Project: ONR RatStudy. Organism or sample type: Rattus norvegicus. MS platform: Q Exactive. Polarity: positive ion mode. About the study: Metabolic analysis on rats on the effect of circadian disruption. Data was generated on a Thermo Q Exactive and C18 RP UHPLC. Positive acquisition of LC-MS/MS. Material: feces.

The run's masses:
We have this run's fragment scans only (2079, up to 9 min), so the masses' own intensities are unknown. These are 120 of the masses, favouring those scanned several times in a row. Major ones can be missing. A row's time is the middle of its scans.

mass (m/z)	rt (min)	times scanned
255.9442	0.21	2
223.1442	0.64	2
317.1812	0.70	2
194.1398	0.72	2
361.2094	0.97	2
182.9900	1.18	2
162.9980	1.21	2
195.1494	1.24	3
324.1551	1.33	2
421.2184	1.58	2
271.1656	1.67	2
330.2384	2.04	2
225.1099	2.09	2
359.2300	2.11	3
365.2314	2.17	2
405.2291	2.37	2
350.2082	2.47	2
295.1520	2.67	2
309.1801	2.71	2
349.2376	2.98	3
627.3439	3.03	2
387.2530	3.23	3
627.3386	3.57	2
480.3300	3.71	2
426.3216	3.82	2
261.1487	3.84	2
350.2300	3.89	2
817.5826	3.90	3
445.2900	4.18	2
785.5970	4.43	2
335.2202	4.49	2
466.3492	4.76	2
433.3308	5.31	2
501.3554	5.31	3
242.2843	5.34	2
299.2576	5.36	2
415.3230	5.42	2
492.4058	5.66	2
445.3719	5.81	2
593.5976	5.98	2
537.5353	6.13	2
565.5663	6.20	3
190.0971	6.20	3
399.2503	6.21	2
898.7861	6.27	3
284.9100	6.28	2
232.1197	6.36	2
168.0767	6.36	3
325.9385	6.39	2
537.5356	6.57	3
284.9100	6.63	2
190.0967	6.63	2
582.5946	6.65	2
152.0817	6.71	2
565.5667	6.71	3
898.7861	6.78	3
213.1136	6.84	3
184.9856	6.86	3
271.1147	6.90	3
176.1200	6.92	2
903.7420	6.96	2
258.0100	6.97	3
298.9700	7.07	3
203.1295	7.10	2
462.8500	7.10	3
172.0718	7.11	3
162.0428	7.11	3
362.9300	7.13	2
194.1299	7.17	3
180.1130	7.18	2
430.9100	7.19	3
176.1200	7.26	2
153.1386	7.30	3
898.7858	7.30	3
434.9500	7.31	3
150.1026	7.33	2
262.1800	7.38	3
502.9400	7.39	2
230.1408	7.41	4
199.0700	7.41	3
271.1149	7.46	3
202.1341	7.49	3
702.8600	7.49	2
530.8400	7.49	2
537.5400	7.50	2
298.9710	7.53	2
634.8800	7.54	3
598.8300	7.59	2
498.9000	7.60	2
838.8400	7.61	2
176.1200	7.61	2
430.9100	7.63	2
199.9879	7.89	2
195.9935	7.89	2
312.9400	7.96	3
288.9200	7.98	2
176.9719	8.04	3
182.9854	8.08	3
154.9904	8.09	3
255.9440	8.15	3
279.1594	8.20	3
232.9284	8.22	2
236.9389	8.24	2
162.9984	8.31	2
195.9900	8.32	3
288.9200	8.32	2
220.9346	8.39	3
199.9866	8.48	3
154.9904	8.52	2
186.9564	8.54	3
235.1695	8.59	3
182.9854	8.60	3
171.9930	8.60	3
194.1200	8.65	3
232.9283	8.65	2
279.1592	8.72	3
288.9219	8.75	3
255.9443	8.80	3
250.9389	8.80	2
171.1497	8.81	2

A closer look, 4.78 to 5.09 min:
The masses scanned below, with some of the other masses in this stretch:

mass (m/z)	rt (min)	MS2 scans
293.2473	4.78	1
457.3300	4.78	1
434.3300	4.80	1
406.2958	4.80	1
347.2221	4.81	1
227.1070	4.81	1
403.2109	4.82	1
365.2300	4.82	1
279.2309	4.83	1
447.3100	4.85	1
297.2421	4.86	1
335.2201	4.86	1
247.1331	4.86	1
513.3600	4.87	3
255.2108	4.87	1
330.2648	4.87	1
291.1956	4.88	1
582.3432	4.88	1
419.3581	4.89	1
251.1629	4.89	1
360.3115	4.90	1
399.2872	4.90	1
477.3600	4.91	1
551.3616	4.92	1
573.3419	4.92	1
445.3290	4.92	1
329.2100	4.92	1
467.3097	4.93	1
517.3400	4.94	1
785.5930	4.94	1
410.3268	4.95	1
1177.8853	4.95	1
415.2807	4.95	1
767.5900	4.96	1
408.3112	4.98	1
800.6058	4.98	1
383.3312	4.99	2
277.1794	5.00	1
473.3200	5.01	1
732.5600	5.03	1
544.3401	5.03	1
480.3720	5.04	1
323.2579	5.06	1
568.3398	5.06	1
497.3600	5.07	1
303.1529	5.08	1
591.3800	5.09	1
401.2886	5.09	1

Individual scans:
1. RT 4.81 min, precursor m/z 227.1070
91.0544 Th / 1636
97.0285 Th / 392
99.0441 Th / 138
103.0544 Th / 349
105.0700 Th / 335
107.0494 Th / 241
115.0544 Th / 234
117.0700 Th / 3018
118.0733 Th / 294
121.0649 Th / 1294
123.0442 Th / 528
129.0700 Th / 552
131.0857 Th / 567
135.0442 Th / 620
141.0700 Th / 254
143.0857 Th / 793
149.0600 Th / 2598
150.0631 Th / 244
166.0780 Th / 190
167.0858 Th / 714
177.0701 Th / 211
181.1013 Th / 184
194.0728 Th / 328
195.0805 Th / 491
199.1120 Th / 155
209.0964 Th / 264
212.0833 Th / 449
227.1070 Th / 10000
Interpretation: Tentatively Pinosylvin methyl ether, COc1cc(O)cc(C=Cc2ccccc2)c1 (C15H14O2, [M+H]+).
Fragment ions: 91.0544 = C7H7+ loss of C8H8O2 | 97.0285 = C5H5O2+ loss of C10H10 | 99.0441 = C5H7O2+ loss of C10H8 | 103.0544 = C8H7+ loss of C7H8O2 | 105.0700 = C8H9+ loss of C7H6O2 | 107.0494 = C7H7O+ loss of C8H8O | 115.0544 = C9H7+ loss of C6H8O2 | 117.0700 = C9H9+ loss of C6H6O2 | 121.0649 = C8H9O+ loss of C7H6O | 123.0442 = C7H7O2+ loss of C8H8 | 129.0700 = C10H9+ loss of C5H6O2 | 131.0857 = C10H11+ loss of C5H4O2 | 135.0442 = C8H7O2+ loss of C7H8 | 141.0700 = C11H9+ loss of C4H6O2 | 143.0857 = C11H11+ loss of C4H4O2 | 149.0600 = C9H9O2+ loss of C6H6 | 167.0858 = C13H11+ loss of C2H4O2 | 177.0701 = C14H9+ | 181.1013 = C14H13+ loss of CH2O2 | 194.0728 = C14H10O+• | 195.0805 = C14H11O+ loss of CH4O | 199.1120 = C14H15O+ loss of CO | 209.0964 = C15H13O+ loss of H2O | 212.0833 = C14H12O2+• | 227.1070 = precursor
Chance of each structure for C15H14O2 [M+H]+: Pinosylvin methyl ether, COc1cc(O)cc(C=Cc2ccccc2)c1: 65% | C=C1C(OC)=CC(=O)C1C=Cc1ccccc1: 4% | 5-methoxy-2-[(E)-2-phenylethenyl]phenol, COc1ccc(C=Cc2ccccc2)c(O)c1: 3% | something else: 28%

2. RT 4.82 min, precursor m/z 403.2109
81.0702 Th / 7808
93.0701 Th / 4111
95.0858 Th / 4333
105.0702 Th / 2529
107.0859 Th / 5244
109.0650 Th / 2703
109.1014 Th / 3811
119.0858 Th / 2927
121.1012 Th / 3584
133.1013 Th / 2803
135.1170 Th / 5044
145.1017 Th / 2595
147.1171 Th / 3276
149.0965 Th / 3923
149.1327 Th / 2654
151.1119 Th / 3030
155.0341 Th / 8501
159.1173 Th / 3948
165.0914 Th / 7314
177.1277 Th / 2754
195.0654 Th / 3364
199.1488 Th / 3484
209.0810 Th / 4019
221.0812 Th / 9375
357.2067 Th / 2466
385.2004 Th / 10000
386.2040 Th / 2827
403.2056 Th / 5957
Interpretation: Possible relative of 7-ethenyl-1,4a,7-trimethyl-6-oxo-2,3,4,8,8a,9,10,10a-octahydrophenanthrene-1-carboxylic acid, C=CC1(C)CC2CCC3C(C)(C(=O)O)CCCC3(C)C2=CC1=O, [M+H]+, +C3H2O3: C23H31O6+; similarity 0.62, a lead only. Tentative formulas, best first: C23H31O6+, score 0.89. Under C23H31O6+: assigned ions: 385.2004 C23H29O5+, 357.2067 C22H29O4+, 221.0812 C12H13O4+, 209.0810 C11H13O4+, 199.1488 C15H19+, 195.0654 C10H11O4+, 177.1277 C12H17O+, 165.0914 C10H13O2+, 159.1173 C12H15+, 155.0341 C7H7O4+, 151.1119 C10H15O+, 149.1327 C11H17+, 149.0965 C10H13O+, 147.1171 C11H15+, 145.1017 C11H13+, 135.1170 C10H15+, 133.1013 C10H13+, 121.1012 C9H13+, 119.0858 C9H11+, 109.1014 C8H13+, 109.0650 C7H9O+, 107.0859 C8H11+, 105.0702 C8H9+, 95.0858 C7H11+, 93.0701 C7H9+, 81.0702 C6H9+. Mass differences fit H2O to 385.2004, CH2O2 to 357.2067.

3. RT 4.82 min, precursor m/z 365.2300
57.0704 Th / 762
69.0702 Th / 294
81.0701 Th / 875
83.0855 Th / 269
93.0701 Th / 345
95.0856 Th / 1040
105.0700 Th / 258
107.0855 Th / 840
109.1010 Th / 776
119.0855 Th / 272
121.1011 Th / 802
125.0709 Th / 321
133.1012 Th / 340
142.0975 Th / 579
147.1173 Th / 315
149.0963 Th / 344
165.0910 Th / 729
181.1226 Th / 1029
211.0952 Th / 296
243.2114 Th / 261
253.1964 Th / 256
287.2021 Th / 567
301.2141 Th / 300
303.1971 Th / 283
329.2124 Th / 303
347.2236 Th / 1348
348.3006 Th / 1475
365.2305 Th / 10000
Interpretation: Ion C21H33O5+, likely [M+H]+ of C21H32O5; structure open. A better scan would help confirm this.
Fragment ions: 57.0704 = C4H9+ | 69.0702 = C5H9+ | 81.0701 = C6H9+ | 83.0855 = C6H11+ | 93.0701 = C7H9+ | 95.0856 = C7H11+ | 105.0700 = C8H9+ | 107.0855 = C8H11+ | 109.1010 = C8H13+ | 119.0855 = C9H11+ | 121.1011 = C9H13+ | 133.1012 = C10H13+ | 147.1173 = C11H15+ | 149.0963 = C10H13O+ | 165.0910 = C10H13O2+ | 181.1226 = C11H17O2+ loss of C10H16O3 | 243.2114 = C18H27+ loss of C3H6O5 | 253.1964 = C19H25+ | 287.2021 = C19H27O2+ loss of C2H6O3 | 303.1971 = C19H27O3+ loss of C2H6O2 | 329.2124 = C21H29O3+ loss of 2 H2O | 347.2236 = C21H31O4+ loss of H2O | 365.2305 = precursor

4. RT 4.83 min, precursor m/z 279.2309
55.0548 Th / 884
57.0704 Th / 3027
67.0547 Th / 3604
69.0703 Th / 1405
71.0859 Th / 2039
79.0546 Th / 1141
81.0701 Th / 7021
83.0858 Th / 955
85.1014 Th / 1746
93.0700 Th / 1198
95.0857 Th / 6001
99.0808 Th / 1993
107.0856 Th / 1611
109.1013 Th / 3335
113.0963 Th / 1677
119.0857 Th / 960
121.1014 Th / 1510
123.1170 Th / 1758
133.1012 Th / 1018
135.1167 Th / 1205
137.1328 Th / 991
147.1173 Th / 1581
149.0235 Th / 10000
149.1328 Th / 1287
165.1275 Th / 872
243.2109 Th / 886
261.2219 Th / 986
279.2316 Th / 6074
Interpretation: The ion is C18H31O2+.
Fragment ions: 55.0548 = C4H7+ | 57.0704 = C4H9+ | 67.0547 = C5H7+ | 69.0703 = C5H9+ | 71.0859 = C5H11+ | 79.0546 = C6H7+ | 81.0701 = C6H9+ loss of C12H22O2 | 83.0858 = C6H11+ loss of C12H20O2 | 85.1014 = C6H13+ loss of C12H18O2 | 93.0700 = C7H9+ loss of C11H22O2 | 95.0857 = C7H11+ loss of C11H20O2 | 99.0808 = C6H11O+ loss of C12H20O | 107.0856 = C8H11+ loss of C10H20O2 | 109.1013 = C8H13+ loss of C10H18O2 | 113.0963 = C7H13O+ loss of C11H18O | 119.0857 = C9H11+ loss of C9H20O2 | 121.1014 = C9H13+ loss of C9H18O2 | 123.1170 = C9H15+ loss of C9H16O2 | 133.1012 = C10H13+ loss of C8H18O2 | 135.1167 = C10H15+ loss of C8H16O2 | 137.1328 = C10H17+ loss of C8H14O2 | 147.1173 = C11H15+ loss of C7H16O2 | 149.1328 = C11H17+ loss of C7H14O2 | 165.1275 = C11H17O+ loss of C7H14O | 243.2109 = C18H27+ loss of 2 H2O | 261.2219 = C18H29O+ loss of H2O | 279.2316 = precursor

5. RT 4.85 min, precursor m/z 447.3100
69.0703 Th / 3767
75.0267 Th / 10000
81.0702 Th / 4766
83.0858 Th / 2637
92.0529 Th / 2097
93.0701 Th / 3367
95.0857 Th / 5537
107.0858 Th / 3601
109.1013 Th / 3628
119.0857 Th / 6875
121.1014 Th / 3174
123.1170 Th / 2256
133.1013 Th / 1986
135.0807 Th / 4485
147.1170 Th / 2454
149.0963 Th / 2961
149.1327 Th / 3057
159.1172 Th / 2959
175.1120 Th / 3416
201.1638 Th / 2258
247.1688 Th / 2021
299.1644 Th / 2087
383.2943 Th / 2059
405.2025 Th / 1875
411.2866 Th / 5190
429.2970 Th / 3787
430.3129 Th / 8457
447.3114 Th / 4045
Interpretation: Ion formula probably C27H43O5+.
Fragment ions: 69.0703 = C5H9+ | 81.0702 = C6H9+ | 83.0858 = C6H11+ | 93.0701 = C7H9+ | 95.0857 = C7H11+ | 107.0858 = C8H11+ | 109.1013 = C8H13+ | 119.0857 = C9H11+ | 121.1014 = C9H13+ | 123.1170 = C9H15+ | 133.1013 = C10H13+ | 135.0807 = C9H11O+ | 147.1170 = C11H15+ | 149.0963 = C10H13O+ | 149.1327 = C11H17+ | 159.1172 = C12H15+ | 175.1120 = C12H15O+ | 201.1638 = C15H21+ | 247.1688 = C16H23O2+ | 383.2943 = C26H39O2+ loss of CH2O2 + H2O | 447.3114 = precursor

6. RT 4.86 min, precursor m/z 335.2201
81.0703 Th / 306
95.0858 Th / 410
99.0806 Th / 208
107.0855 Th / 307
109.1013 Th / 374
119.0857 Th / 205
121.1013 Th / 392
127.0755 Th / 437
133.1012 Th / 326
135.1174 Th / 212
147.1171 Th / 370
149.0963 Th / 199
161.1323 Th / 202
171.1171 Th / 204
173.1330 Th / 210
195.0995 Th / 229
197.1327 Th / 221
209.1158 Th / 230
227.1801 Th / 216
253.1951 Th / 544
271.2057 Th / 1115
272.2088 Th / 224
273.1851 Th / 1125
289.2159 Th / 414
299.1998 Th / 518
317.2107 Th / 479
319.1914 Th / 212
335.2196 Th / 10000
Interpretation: Ion C18H32NaO4+, likely [M+Na]+ of C18H32O4; structure open. This ion alone may not settle the call.
Fragment ions: 81.0703 = C6H9+ | 95.0858 = C7H11+ | 99.0806 = C6H11O+ | 107.0855 = C8H11+ | 109.1013 = C8H13+ | 119.0857 = C9H11+ | 121.1013 = C9H13+ | 127.0755 = C7H11O2+ | 133.1012 = C10H13+ | 135.1174 = C10H15+ | 147.1171 = C11H15+ | 149.0963 = C10H13O+ | 161.1323 = C12H17+ | 171.1171 = C13H15+ | 173.1330 = C13H17+ | 195.0995 = C9H16NaO3+ loss of C9H16O | 197.1327 = C15H17+ | 209.1158 = C10H18NaO3+ loss of C8H14O | 227.1801 = C17H23+ | 289.2159 = C17H30NaO2+ loss of CH2O2 | 317.2107 = C18H30NaO3+ loss of H2O | 335.2196 = precursor

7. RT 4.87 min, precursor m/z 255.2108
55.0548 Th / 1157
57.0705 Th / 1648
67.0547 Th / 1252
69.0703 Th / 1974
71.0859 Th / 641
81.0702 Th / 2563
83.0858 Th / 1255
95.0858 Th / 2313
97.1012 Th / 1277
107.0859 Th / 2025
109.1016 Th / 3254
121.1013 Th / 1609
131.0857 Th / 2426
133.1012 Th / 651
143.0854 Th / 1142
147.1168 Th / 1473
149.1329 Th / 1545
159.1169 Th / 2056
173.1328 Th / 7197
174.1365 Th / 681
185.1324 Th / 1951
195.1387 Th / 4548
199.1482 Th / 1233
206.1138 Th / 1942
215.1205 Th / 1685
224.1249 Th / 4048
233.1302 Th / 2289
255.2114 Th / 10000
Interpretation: Ion formula probably C19H27+.
Fragment ions: 55.0548 = C4H7+ | 57.0705 = C4H9+ loss of C15H18 | 67.0547 = C5H7+ loss of C14H20 | 69.0703 = C5H9+ loss of C14H18 | 71.0859 = C5H11+ loss of C14H16 | 81.0702 = C6H9+ loss of C13H18 | 83.0858 = C6H11+ loss of C13H16 | 95.0858 = C7H11+ loss of C12H16 | 97.1012 = C7H13+ loss of C12H14 | 107.0859 = C8H11+ loss of C11H16 | 109.1016 = C8H13+ loss of C11H14 | 121.1013 = C9H13+ loss of C10H14 | 131.0857 = C10H11+ loss of C9H16 | 133.1012 = C10H13+ loss of C9H14 | 143.0854 = C11H11+ loss of C8H16 | 147.1168 = C11H15+ loss of C8H12 | 149.1329 = C11H17+ loss of C8H10 | 159.1169 = C12H15+ loss of C7H12 | 173.1328 = C13H17+ loss of C6H10 | 185.1324 = C14H17+ loss of C5H10 | 199.1482 = C15H19+ loss of C4H8 | 255.2114 = precursor
Chance of each structure for C19H26 [M+H]+: C=C1CC2(C)CC=CC2C2CCC3=CCCCC3C12: 9% | CC12CCC=CC1=CCC1C2=CCC2(C)CCCC12: 4% | something else: 87%

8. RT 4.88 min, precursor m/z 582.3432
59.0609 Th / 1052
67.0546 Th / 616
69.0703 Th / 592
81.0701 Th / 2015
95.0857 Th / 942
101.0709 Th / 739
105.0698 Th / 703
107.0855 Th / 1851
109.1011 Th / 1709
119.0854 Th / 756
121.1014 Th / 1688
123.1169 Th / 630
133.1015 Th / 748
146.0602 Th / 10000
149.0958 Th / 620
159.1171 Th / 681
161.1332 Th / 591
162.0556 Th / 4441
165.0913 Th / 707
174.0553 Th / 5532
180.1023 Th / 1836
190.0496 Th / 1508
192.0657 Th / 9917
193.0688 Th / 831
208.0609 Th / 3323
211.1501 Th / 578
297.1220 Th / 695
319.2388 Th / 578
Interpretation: Ion formula probably C34H48NO7+.
Fragment ions: 67.0546 = C5H7+ | 69.0703 = C5H9+ | 81.0701 = C6H9+ | 95.0857 = C7H11+ | 105.0698 = C8H9+ | 107.0855 = C8H11+ | 109.1011 = C8H13+ | 119.0854 = C9H11+ | 121.1014 = C9H13+ | 123.1169 = C9H15+ | 133.1015 = C10H13+ | 146.0602 = C9H8NO+ | 149.0958 = C10H13O+ | 159.1171 = C12H15+ | 161.1332 = C12H17+ | 162.0556 = C9H8NO2+ | 165.0913 = C10H13O2+ | 174.0553 = C10H8NO2+ | 180.1023 = C10H14NO2+ | 190.0496 = C10H8NO3+ | 192.0657 = C10H10NO3+ | 208.0609 = C10H10NO4+
Chance of each structure for C34H47NO7 [M+H]+: CC(CCC(=O)O)C1CCC2C3C(O)CC4CC(OC(=O)CC5C(=O)Nc6ccccc65)CCC4(C)C3CC(O)C12C (in silico): 15% | something else: 85%

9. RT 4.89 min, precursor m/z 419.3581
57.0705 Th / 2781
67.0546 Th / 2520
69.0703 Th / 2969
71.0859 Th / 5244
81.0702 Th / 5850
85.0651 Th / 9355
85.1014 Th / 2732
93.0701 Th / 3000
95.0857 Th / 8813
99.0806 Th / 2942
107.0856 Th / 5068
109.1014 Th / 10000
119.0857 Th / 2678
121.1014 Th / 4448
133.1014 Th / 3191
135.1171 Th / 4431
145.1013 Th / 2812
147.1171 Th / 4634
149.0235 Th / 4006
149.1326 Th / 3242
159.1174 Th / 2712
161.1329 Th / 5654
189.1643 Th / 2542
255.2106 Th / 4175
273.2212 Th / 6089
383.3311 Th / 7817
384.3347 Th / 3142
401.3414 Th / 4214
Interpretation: Low-mass fragments fit 161.1329 C12H17+, 159.1174 C12H15+, 149.1326 C11H17+, 147.1171 C11H15+, 145.1013 C11H13+, 135.1171 C10H15+, 133.1014 C10H13+, 121.1014 C9H13+, 119.0857 C9H11+, 109.1014 C8H13+, 107.0856 C8H11+, 95.0857 C7H11+, 93.0701 C7H9+, 85.1014 C6H13+, 81.0702 C6H9+, 71.0859 C5H11+, 69.0703 C5H9+, 67.0546 C5H7+, 57.0705 C4H9+.

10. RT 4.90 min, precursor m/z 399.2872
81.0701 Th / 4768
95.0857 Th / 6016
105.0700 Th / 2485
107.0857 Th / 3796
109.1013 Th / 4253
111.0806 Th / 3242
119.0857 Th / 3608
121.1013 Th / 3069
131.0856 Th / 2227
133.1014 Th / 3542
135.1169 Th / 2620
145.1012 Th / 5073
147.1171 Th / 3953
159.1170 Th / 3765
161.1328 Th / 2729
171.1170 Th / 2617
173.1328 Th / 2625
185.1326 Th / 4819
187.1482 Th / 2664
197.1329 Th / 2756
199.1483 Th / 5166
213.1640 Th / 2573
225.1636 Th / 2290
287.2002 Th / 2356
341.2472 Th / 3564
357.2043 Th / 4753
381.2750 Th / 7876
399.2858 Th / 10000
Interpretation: Tentative formulas, best first: C24H40NaO3+, score 0.35. Mass differences fit H2O to 381.2750. Low-mass fragments fit 173.1328 C13H17+, 171.1170 C13H15+, 161.1328 C12H17+, 159.1170 C12H15+, 147.1171 C11H15+, 145.1012 C11H13+, 135.1169 C10H15+, 133.1014 C10H13+, 131.0856 C10H11+, 121.1013 C9H13+, 119.0857 C9H11+, 109.1013 C8H13+, 107.0857 C8H11+, 105.0700 C8H9+, 95.0857 C7H11+, 81.0701 C6H9+.

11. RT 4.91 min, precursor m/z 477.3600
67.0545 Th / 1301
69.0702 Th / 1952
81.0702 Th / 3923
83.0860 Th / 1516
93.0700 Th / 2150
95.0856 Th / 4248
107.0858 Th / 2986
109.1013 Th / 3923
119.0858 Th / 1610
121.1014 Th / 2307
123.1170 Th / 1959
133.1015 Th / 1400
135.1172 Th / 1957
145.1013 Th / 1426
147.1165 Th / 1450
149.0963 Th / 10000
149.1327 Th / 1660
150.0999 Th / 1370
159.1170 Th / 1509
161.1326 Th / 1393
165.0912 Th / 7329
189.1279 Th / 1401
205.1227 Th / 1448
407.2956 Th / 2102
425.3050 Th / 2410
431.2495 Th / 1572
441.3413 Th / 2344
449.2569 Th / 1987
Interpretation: Ion formula probably C29H49O5+. This ion alone may not settle the call.
Fragment ions: 67.0545 = C5H7+ | 69.0702 = C5H9+ | 81.0702 = C6H9+ | 83.0860 = C6H11+ | 93.0700 = C7H9+ | 95.0856 = C7H11+ | 107.0858 = C8H11+ | 109.1013 = C8H13+ | 119.0858 = C9H11+ | 121.1014 = C9H13+ | 123.1170 = C9H15+ | 133.1015 = C10H13+ | 135.1172 = C10H15+ | 145.1013 = C11H13+ | 147.1165 = C11H15+ | 149.0963 = C10H13O+ | 149.1327 = C11H17+ | 159.1170 = C12H15+ | 161.1326 = C12H17+ | 165.0912 = C10H13O2+ | 189.1279 = C13H17O+ | 205.1227 = C13H17O2+ | 407.2956 = C28H39O2+ | 425.3050 = C28H41O3+

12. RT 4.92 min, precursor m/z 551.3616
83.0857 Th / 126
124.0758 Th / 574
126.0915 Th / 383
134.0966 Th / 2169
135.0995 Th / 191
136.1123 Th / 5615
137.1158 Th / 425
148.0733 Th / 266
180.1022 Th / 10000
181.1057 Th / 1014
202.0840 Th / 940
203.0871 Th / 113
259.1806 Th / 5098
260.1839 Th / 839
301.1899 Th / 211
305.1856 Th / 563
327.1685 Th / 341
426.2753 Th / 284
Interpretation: Low-mass fragments fit 136.1123 C9H14N+, 134.0966 C9H12N+.

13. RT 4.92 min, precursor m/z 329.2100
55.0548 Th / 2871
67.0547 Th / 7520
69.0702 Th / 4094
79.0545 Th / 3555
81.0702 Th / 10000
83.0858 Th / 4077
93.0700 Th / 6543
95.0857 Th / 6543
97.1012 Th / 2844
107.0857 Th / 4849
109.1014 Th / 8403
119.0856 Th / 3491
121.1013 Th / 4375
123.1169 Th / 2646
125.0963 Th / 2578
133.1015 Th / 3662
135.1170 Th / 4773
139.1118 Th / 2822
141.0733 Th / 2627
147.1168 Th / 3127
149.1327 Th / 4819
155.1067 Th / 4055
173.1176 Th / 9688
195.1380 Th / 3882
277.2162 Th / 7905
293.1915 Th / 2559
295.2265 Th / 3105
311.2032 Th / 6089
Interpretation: Ion formula probably C21H29O3+. A better scan would help confirm this.
Fragment ions: 55.0548 = C4H7+ | 67.0547 = C5H7+ | 69.0702 = C5H9+ | 79.0545 = C6H7+ | 81.0702 = C6H9+ | 83.0858 = C6H11+ | 93.0700 = C7H9+ | 95.0857 = C7H11+ | 97.1012 = C7H13+ | 107.0857 = C8H11+ | 109.1014 = C8H13+ | 119.0856 = C9H11+ | 121.1013 = C9H13+ | 123.1169 = C9H15+ | 125.0963 = C8H13O+ | 133.1015 = C10H13+ loss of C11H16O3 | 135.1170 = C10H15+ loss of C11H14O3 | 139.1118 = C9H15O+ loss of C12H14O2 | 147.1168 = C11H15+ loss of C10H14O3 | 149.1327 = C11H17+ loss of C10H12O3 | 155.1067 = C9H15O2+ loss of C12H14O | 173.1176 = C9H17O3+ loss of C12H12 | 195.1380 = C12H19O2+ loss of C9H10O | 293.1915 = C21H25O+ loss of 2 H2O

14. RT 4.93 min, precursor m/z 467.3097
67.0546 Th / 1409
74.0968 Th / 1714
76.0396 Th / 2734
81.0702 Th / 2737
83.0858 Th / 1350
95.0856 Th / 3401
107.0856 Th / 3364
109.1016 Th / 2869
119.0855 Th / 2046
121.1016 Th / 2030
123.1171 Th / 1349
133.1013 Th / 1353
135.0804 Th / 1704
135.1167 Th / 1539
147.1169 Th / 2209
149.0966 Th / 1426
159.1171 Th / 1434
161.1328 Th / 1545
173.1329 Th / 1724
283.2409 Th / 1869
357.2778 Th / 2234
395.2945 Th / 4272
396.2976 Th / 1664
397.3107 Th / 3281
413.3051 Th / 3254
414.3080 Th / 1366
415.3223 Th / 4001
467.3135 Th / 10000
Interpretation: Low-mass fragments fit 173.1329 C13H17+, 161.1328 C12H17+, 159.1171 C12H15+, 149.0966 C10H13O+, 147.1169 C11H15+, 135.1167 C10H15+, 133.1013 C10H13+, 123.1171 C9H15+, 121.1016 C9H13+, 119.0855 C9H11+, 109.1016 C8H13+, 107.0856 C8H11+, 95.0856 C7H11+, 83.0858 C6H11+, 81.0702 C6H9+, 76.0396 C2H6NO2+, 74.0968 C4H12N+, 67.0546 C5H7+.

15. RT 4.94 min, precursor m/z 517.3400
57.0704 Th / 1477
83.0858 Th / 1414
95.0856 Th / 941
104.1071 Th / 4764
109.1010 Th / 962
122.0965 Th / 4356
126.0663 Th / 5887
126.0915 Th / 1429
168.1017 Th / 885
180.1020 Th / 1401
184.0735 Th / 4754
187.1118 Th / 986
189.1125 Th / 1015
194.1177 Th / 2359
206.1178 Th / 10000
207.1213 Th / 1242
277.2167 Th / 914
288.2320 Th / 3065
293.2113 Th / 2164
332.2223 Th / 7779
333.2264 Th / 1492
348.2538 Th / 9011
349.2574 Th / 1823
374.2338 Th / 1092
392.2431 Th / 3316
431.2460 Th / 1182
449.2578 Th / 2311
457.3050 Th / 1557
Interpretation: Low-mass fragments fit 122.0965 C8H12N+, 109.1010 C8H13+, 104.1071 C5H14NO+, 95.0856 C7H11+, 83.0858 C6H11+, 57.0704 C4H9+. Often a marker: 104.1071 (choline); isomers are possible.

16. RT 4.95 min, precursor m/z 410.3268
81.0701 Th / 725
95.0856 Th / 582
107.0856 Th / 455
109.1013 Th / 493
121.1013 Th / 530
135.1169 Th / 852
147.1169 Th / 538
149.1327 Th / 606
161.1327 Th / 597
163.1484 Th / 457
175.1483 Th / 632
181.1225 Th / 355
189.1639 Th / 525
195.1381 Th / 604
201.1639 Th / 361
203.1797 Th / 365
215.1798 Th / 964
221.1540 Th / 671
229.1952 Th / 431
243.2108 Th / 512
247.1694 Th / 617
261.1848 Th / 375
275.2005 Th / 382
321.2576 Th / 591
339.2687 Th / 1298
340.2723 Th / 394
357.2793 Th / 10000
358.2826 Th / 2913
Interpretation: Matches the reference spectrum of Deoxycholic acid. Formula C24H40O4, ion [M+NH4]+, structure CC(CCC(=O)O)C1CCC2C3CCC4CC(O)CCC4(C)C3CC(O)C12C. The isomer ChenoDeoxyCholic acid (CC(CCC(=O)O)C1CCC2C3C(O)CC4CC(O)CCC4(C)C3CCC12C) fits about as well.
Fragment ions: 81.0701 = C6H9+ | 95.0856 = C7H11+ | 107.0856 = C8H11+ | 109.1013 = C8H13+ | 121.1013 = C9H13+ | 135.1169 = C10H15+ | 147.1169 = C11H15+ | 149.1327 = C11H17+ | 161.1327 = C12H17+ | 163.1484 = C12H19+ | 175.1483 = C13H19+ | 181.1225 = C11H17O2+ | 189.1639 = C14H21+ | 195.1381 = C12H19O2+ | 201.1639 = C15H21+ | 215.1798 = C16H23+ | 221.1540 = C14H21O2+ loss of C10H23NO2 | 321.2576 = C24H33+ | 339.2687 = C24H35O+ | 357.2793 = C24H37O2+ loss of 2 H2O + NH3

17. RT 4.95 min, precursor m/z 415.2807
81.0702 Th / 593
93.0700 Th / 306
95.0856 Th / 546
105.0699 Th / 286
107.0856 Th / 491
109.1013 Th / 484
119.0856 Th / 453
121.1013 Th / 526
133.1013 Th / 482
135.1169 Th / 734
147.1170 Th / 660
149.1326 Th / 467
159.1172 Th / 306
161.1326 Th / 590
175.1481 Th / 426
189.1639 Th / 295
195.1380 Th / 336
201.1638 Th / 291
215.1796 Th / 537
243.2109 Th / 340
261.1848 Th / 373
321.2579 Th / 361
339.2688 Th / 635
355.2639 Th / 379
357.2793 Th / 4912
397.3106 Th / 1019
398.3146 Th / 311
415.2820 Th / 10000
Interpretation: Elutes with scan 16, and the two masses fit one molecule, C24H40O4, as [M+NH4]+ there and [M+Na]+ here. Going by this scan only: Likely ChenoDeoxyCholic acid, CC(CCC(=O)O)C1CCC2C3C(O)CC4CC(O)CCC4(C)C3CCC12C or a close isomer (C24H40O4, [M+Na]+).
Fragment ions: 81.0702 = C6H9+ | 93.0700 = C7H9+ | 95.0856 = C7H11+ | 105.0699 = C8H9+ | 107.0856 = C8H11+ | 109.1013 = C8H13+ | 119.0856 = C9H11+ | 121.1013 = C9H13+ | 133.1013 = C10H13+ | 135.1169 = C10H15+ | 147.1170 = C11H15+ | 149.1326 = C11H17+ | 159.1172 = C12H15+ | 161.1326 = C12H17+ | 175.1481 = C13H19+ | 189.1639 = C14H21+ | 195.1380 = C12H19O2+ | 201.1638 = C15H21+ | 215.1796 = C16H23+ | 243.2109 = C18H27+ loss of C6H13NaO4 | 261.1848 = C17H25O2+ loss of C7H15NaO2 | 321.2579 = C24H33+ | 339.2688 = C24H35O+ | 355.2639 = C24H35O2+ | 357.2793 = C24H37O2+ | 415.2820 = precursor

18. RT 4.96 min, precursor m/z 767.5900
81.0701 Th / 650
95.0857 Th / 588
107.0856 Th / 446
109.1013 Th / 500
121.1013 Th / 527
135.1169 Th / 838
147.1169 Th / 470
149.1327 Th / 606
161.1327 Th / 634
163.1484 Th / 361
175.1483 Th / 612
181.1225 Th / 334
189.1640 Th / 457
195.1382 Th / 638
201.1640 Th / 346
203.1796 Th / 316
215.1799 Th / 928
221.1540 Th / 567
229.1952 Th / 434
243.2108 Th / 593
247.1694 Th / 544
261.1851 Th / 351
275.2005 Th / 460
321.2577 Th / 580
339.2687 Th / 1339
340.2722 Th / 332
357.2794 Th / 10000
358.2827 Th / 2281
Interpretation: Low-mass fragments fit 161.1327 C12H17+, 149.1327 C11H17+, 135.1169 C10H15+, 121.1013 C9H13+, 95.0857 C7H11+, 81.0701 C6H9+.

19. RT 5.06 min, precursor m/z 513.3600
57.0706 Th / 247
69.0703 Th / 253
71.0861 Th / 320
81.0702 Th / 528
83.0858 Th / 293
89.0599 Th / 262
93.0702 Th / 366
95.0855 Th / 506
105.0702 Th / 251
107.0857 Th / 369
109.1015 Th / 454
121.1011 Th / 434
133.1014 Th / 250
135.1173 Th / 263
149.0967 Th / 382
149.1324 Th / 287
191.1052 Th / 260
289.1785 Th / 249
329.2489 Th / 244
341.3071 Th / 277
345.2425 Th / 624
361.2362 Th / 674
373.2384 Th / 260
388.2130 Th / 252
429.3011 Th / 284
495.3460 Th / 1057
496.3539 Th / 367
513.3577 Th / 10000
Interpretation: Ion formula probably C32H49O5+.
Fragment ions: 57.0706 = C4H9+ | 69.0703 = C5H9+ | 71.0861 = C5H11+ | 81.0702 = C6H9+ | 83.0858 = C6H11+ | 93.0702 = C7H9+ | 95.0855 = C7H11+ | 105.0702 = C8H9+ | 107.0857 = C8H11+ | 109.1015 = C8H13+ | 121.1011 = C9H13+ | 133.1014 = C10H13+ | 135.1173 = C10H15+ | 149.0967 = C10H13O+ | 149.1324 = C11H17+ | 289.1785 = C18H25O3+ | 329.2489 = C22H33O2+ loss of C10H16O3 | 341.3071 = C21H41O3+ loss of C11H8O2 | 345.2425 = C22H33O3+ loss of C10H16O2 | 361.2362 = C22H33O4+ loss of C10H16O | 373.2384 = C23H33O4+ loss of C9H16O | 429.3011 = C27H41O4+ loss of C5H8O | 495.3460 = C32H47O4+ loss of H2O | 496.3539 = C32H48O4+• | 513.3577 = precursor

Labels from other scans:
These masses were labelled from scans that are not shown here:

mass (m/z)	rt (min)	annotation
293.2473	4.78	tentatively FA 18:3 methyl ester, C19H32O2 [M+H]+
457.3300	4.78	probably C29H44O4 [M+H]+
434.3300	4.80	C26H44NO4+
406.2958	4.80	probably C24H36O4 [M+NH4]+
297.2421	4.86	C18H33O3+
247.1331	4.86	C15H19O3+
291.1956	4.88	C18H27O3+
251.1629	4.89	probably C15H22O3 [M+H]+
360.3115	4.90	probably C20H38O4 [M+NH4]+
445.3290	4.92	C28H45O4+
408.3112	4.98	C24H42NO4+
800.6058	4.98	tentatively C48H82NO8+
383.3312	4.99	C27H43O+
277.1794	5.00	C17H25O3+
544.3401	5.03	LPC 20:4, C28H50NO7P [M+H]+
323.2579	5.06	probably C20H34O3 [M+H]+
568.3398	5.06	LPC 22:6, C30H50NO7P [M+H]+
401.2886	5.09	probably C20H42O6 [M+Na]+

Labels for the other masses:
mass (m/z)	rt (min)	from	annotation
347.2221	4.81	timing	probably [M+H-H2O]+ of the molecule that gives 365.2300 (C21H32O5)
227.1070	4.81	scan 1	tentatively Pinosylvin methyl ether, C15H14O2 [M+H]+
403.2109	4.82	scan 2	unlabelled
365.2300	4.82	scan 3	probably C21H32O5 [M+H]+
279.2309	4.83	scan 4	C18H31O2+
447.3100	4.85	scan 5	tentatively C27H43O5+
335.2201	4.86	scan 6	probably C18H32O4 [M+Na]+
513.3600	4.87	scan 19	tentatively C32H49O5+
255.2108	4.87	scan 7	tentatively C19H27+
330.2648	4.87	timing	probably [M+NH4]+ of the molecule that gives 335.2201 (C18H32O4)
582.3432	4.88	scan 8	tentatively C34H48NO7+
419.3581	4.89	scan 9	unlabelled
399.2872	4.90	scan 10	unlabelled
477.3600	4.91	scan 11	tentatively C29H49O5+
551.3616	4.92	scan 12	unlabelled
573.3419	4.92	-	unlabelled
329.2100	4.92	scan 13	tentatively C21H29O3+
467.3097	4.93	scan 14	unlabelled
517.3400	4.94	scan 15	unlabelled
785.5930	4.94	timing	probably [2M+H]+ of the molecule that gives 410.3268 (putatively Deoxycholic acid or an isomer)
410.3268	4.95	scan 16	putatively Deoxycholic acid or an isomer, C24H40O4 [M+NH4]+
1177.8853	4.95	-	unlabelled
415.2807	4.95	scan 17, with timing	likely ChenoDeoxyCholic acid or an isomer, C24H40O4 [M+Na]+, though it may just be [M+Na]+ of the molecule that gives 410.3268 (putatively Deoxycholic acid or an isomer)
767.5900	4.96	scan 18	unlabelled
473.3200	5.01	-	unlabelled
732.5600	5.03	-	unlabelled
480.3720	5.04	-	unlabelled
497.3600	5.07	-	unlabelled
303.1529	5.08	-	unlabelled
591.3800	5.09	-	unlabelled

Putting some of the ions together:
- At 4.82 min, 2 masses probably come from one molecule, C21H32O5: 365.2300 [M+H]+ and 347.2221 [M+H-H2O]+.
- At 4.86 min, 2 masses probably come from one molecule, C18H32O4: 335.2201 [M+Na]+ and 330.2648 [M+NH4]+.
- At 4.95 min, 2 masses probably come from one molecule, putatively Deoxycholic acid or an isomer (C24H40O4): 410.3268 [M+NH4]+ and 785.5930 [2M+H]+.